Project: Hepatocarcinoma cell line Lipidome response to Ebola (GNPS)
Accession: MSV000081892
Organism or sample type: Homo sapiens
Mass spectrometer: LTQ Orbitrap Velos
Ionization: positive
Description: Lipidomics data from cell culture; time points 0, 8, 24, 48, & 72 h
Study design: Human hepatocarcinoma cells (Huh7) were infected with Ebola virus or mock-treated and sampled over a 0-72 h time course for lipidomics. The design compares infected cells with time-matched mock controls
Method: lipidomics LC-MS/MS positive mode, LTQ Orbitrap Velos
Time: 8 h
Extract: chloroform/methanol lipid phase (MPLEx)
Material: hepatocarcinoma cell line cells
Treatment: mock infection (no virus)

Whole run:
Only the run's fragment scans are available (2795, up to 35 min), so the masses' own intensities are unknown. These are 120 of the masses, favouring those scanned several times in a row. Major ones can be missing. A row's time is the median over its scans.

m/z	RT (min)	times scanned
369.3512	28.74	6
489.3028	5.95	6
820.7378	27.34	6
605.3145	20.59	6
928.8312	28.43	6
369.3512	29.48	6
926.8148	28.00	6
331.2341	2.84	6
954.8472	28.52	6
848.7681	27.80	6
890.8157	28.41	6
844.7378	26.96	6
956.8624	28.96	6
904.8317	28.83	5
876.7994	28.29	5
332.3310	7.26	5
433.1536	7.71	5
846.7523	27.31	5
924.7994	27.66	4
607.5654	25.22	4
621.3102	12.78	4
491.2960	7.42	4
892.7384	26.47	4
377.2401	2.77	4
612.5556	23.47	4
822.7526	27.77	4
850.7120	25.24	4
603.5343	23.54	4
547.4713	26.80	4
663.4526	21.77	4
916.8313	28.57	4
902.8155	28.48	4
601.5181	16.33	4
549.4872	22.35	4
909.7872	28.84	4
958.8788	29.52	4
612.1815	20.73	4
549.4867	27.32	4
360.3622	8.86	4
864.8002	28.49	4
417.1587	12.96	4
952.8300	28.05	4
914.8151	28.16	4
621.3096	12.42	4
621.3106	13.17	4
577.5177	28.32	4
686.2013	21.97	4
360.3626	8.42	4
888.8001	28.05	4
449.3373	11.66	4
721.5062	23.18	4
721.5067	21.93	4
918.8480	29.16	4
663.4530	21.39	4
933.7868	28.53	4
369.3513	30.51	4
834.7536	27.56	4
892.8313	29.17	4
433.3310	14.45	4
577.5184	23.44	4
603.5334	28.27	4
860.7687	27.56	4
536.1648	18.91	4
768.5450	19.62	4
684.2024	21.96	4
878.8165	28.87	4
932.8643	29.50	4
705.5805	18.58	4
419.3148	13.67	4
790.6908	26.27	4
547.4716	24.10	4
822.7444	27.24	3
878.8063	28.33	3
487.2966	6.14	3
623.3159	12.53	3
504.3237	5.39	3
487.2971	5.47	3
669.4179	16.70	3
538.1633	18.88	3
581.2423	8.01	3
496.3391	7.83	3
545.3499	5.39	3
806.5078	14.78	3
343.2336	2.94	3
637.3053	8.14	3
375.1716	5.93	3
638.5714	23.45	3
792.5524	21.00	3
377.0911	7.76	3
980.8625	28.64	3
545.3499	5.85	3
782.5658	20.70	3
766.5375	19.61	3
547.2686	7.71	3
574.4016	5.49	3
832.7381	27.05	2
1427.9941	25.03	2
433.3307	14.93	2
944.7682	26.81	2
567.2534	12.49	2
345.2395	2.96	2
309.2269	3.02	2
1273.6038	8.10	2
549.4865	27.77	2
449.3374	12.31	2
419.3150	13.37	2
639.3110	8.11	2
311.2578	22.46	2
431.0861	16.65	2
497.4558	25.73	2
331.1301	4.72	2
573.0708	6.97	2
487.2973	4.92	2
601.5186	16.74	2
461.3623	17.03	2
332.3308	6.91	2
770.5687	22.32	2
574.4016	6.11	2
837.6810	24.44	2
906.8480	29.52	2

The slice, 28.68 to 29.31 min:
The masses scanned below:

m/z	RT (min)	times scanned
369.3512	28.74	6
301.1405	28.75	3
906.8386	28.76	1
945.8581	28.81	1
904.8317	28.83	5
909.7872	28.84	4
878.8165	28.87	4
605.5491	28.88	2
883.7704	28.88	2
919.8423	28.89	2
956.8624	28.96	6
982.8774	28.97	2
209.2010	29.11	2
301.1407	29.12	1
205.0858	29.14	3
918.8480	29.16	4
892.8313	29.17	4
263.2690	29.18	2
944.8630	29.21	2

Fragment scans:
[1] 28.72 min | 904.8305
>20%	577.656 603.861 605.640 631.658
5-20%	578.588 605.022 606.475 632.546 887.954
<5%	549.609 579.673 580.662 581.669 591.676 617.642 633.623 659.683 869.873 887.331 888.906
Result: Tentative composition C57H110NO6+.

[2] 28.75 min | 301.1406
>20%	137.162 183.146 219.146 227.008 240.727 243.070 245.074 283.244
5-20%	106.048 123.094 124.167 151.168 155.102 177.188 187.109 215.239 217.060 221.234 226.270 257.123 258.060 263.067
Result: Composition C16H22NaO4+; not identified further. Another ion of the same compound would help confirm this. Some main peaks are unassigned, so the spectrum may be mixed.

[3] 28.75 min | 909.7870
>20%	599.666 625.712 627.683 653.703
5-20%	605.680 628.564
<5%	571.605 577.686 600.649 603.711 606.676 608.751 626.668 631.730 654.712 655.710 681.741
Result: Composition C57H106NaO6+; not identified further. A better scan would help confirm this.

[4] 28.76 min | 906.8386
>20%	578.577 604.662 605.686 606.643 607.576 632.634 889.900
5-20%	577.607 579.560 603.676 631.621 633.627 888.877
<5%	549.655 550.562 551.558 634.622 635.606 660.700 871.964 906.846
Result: Composition C57H110NO6+; not identified further. What was isolated is the M+2 isotope of that ion.

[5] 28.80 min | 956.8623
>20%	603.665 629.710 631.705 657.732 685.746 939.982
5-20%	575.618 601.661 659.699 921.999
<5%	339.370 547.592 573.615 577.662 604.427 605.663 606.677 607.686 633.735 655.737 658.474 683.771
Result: Composition C61H114NO6+; not identified further. A better scan would help confirm this.

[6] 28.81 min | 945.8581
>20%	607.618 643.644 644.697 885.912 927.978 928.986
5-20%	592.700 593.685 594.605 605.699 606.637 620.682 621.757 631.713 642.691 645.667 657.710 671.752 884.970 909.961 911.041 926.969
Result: Tentative composition C59H113N2O6+. Another ion of the same compound would help confirm this. Some main peaks are unassigned, so the spectrum may be mixed.

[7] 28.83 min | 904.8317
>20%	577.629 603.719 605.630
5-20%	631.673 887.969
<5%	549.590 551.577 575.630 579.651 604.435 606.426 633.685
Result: Tentative composition C57H110NO6+.

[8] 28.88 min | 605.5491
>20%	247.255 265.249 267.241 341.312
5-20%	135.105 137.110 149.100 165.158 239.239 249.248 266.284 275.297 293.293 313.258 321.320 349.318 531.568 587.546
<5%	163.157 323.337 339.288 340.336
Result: Tentative composition C39H73O4+. A better scan would help confirm this.

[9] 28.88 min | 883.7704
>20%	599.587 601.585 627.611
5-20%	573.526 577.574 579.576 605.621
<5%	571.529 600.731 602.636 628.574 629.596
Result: Composition C55H104NaO6+; not identified further. A better scan would help confirm this.

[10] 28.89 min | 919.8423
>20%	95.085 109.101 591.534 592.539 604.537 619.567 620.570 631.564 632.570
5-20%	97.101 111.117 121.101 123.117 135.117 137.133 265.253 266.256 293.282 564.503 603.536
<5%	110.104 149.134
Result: Tentative composition C57H111N2O6+. Another ion of the same compound would help confirm this.
Peaks:
- 95.085: C7H11+
- 97.101: C7H13+
- 109.101: C8H13+
- 111.117: C8H15+
- 121.101: C9H13+
- 123.117: C9H15+
- 135.117: C10H15+
- 137.133: C10H17+
- 149.134: C11H17+
- 265.253: C18H33O+
- 591.534: C38H71O4+
- 603.536: C39H71O4+
- 619.567: C40H75O4+
- 631.564: C36H75N2O6+

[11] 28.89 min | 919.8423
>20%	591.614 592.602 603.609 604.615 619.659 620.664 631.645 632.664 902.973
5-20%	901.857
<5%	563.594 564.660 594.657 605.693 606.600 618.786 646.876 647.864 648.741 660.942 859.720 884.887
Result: Tentative composition C57H111N2O6+. Another ion of the same compound would help confirm this.

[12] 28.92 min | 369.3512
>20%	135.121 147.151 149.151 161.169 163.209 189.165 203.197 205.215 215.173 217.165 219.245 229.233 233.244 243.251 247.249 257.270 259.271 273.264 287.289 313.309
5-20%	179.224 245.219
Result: Tentative composition C27H45+. A better scan would help confirm this. Some main peaks are unassigned, so the spectrum may be mixed.

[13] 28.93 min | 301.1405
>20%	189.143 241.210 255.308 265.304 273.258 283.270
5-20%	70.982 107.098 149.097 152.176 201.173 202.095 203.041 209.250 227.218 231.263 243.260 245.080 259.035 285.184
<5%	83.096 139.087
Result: Tentative composition C16H22NaO4+. Some main peaks are unassigned, so the spectrum may be mixed.

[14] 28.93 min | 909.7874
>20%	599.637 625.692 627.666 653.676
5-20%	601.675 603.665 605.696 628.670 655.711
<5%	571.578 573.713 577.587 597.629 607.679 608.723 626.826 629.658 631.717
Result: Composition C57H106NaO6+; not identified further. A better scan would help confirm this.

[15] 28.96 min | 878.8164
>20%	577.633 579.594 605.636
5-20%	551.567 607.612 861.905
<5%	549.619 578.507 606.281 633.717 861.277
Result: Composition C55H108NO6+; not identified further. A better scan would help confirm this.

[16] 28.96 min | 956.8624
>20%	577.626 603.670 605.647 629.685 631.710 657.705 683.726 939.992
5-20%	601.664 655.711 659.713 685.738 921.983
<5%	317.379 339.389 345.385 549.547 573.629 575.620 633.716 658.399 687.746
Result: Tentative composition C61H114NO6+. A better scan would help confirm this.

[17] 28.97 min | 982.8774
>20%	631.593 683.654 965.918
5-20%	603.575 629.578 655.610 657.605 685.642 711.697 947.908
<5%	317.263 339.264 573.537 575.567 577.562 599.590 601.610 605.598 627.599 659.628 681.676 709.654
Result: Tentative composition C63H116NO6+. Some main peaks are unassigned, so the spectrum may be mixed.

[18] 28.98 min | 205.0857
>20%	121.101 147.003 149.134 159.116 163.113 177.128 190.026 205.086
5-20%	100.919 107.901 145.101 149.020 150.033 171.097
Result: Composition C12H13O3+; not identified further. A better scan would help confirm this.

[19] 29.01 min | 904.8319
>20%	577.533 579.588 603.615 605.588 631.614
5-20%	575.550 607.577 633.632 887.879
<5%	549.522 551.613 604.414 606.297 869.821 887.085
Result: C57H110NO6+; most likely C57H106O6 as [M+NH4]+. No structure assigned.

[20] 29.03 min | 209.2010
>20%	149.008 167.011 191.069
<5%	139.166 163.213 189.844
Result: Reads as siloxane background ion. A better scan would help confirm this.

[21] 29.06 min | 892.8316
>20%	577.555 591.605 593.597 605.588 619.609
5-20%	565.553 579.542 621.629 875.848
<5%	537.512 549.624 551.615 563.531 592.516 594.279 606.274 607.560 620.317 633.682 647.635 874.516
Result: Tentative composition C56H110NO6+. A better scan would help confirm this.

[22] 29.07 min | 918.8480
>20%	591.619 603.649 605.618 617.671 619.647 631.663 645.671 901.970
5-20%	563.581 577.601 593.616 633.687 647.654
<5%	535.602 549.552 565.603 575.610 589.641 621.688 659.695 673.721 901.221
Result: Tentative composition C58H112NO6+.

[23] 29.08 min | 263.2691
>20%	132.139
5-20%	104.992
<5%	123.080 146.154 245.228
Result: Tentative composition C14H35N2O2+.
Peaks:
- 132.139: C7H18NO+

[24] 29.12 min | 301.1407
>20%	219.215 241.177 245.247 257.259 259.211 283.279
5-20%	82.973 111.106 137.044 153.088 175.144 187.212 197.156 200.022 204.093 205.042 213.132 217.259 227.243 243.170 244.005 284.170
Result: Composition C16H22NaO4+; not identified further. Another ion of the same compound would help confirm this. Some main peaks are unassigned, so the spectrum may be mixed.

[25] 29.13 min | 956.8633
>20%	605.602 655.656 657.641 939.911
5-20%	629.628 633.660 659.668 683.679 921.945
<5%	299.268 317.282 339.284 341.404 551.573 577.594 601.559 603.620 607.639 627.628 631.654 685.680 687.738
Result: Composition C61H114NO6+; not identified further.

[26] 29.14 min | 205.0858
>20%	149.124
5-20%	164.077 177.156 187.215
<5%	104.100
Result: Tentative composition C12H13O3+. Some main peaks are unassigned, so the spectrum may be mixed.

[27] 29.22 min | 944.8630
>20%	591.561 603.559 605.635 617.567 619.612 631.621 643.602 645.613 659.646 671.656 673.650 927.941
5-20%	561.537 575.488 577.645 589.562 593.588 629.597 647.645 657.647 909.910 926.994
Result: Tentative composition C60H114NO6+.

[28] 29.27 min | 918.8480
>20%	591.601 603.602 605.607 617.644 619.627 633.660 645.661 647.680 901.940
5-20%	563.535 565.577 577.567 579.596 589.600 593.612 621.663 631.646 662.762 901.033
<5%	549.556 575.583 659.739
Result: Tentative composition C58H112NO6+.

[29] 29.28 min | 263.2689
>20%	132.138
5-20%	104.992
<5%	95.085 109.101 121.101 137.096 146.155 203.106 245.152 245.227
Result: Tentative composition C14H35N2O2+.
Peaks:
- 132.138: C7H18NO+

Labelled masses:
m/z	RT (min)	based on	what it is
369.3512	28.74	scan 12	tentatively C27H45+ (the spectrum may be mixed)
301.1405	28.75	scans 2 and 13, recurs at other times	probably C16H22NaO4+ (the spectrum may be mixed) (perhaps background, or a peak's tail)
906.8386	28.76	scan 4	perhaps an isotope peak of C57H110NO6+
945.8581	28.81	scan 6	tentatively C59H113N2O6+ (the spectrum may be mixed)
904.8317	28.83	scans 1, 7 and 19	probably C57H106O6 [M+NH4]+
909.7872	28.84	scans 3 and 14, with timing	probably [M+Na]+ of the molecule that gives 904.8317 (C57H106O6)
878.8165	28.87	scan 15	probably C55H108NO6+
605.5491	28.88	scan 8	tentatively C39H73O4+
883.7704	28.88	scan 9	probably C55H104NaO6+
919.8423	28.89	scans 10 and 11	tentatively C57H111N2O6+
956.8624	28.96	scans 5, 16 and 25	probably C61H114NO6+
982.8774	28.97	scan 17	tentatively C63H116NO6+ (the spectrum may be mixed)
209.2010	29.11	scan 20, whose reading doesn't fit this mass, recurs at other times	unassigned (perhaps background, or a peak's tail)
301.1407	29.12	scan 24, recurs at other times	probably C16H22NaO4+ (the spectrum may be mixed) (perhaps background, or a peak's tail)
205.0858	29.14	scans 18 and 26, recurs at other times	probably C12H13O3+ (perhaps background, or a peak's tail)
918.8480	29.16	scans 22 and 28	tentatively C58H112NO6+
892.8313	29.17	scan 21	tentatively C56H110NO6+
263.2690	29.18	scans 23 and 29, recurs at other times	tentatively C14H35N2O2+ (perhaps background, or a peak's tail)
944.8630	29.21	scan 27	tentatively C60H114NO6+

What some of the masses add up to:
- At 28.83 min, 2 masses probably come from one molecule, C57H106O6: 904.8317 [M+NH4]+ and 909.7872 [M+Na]+.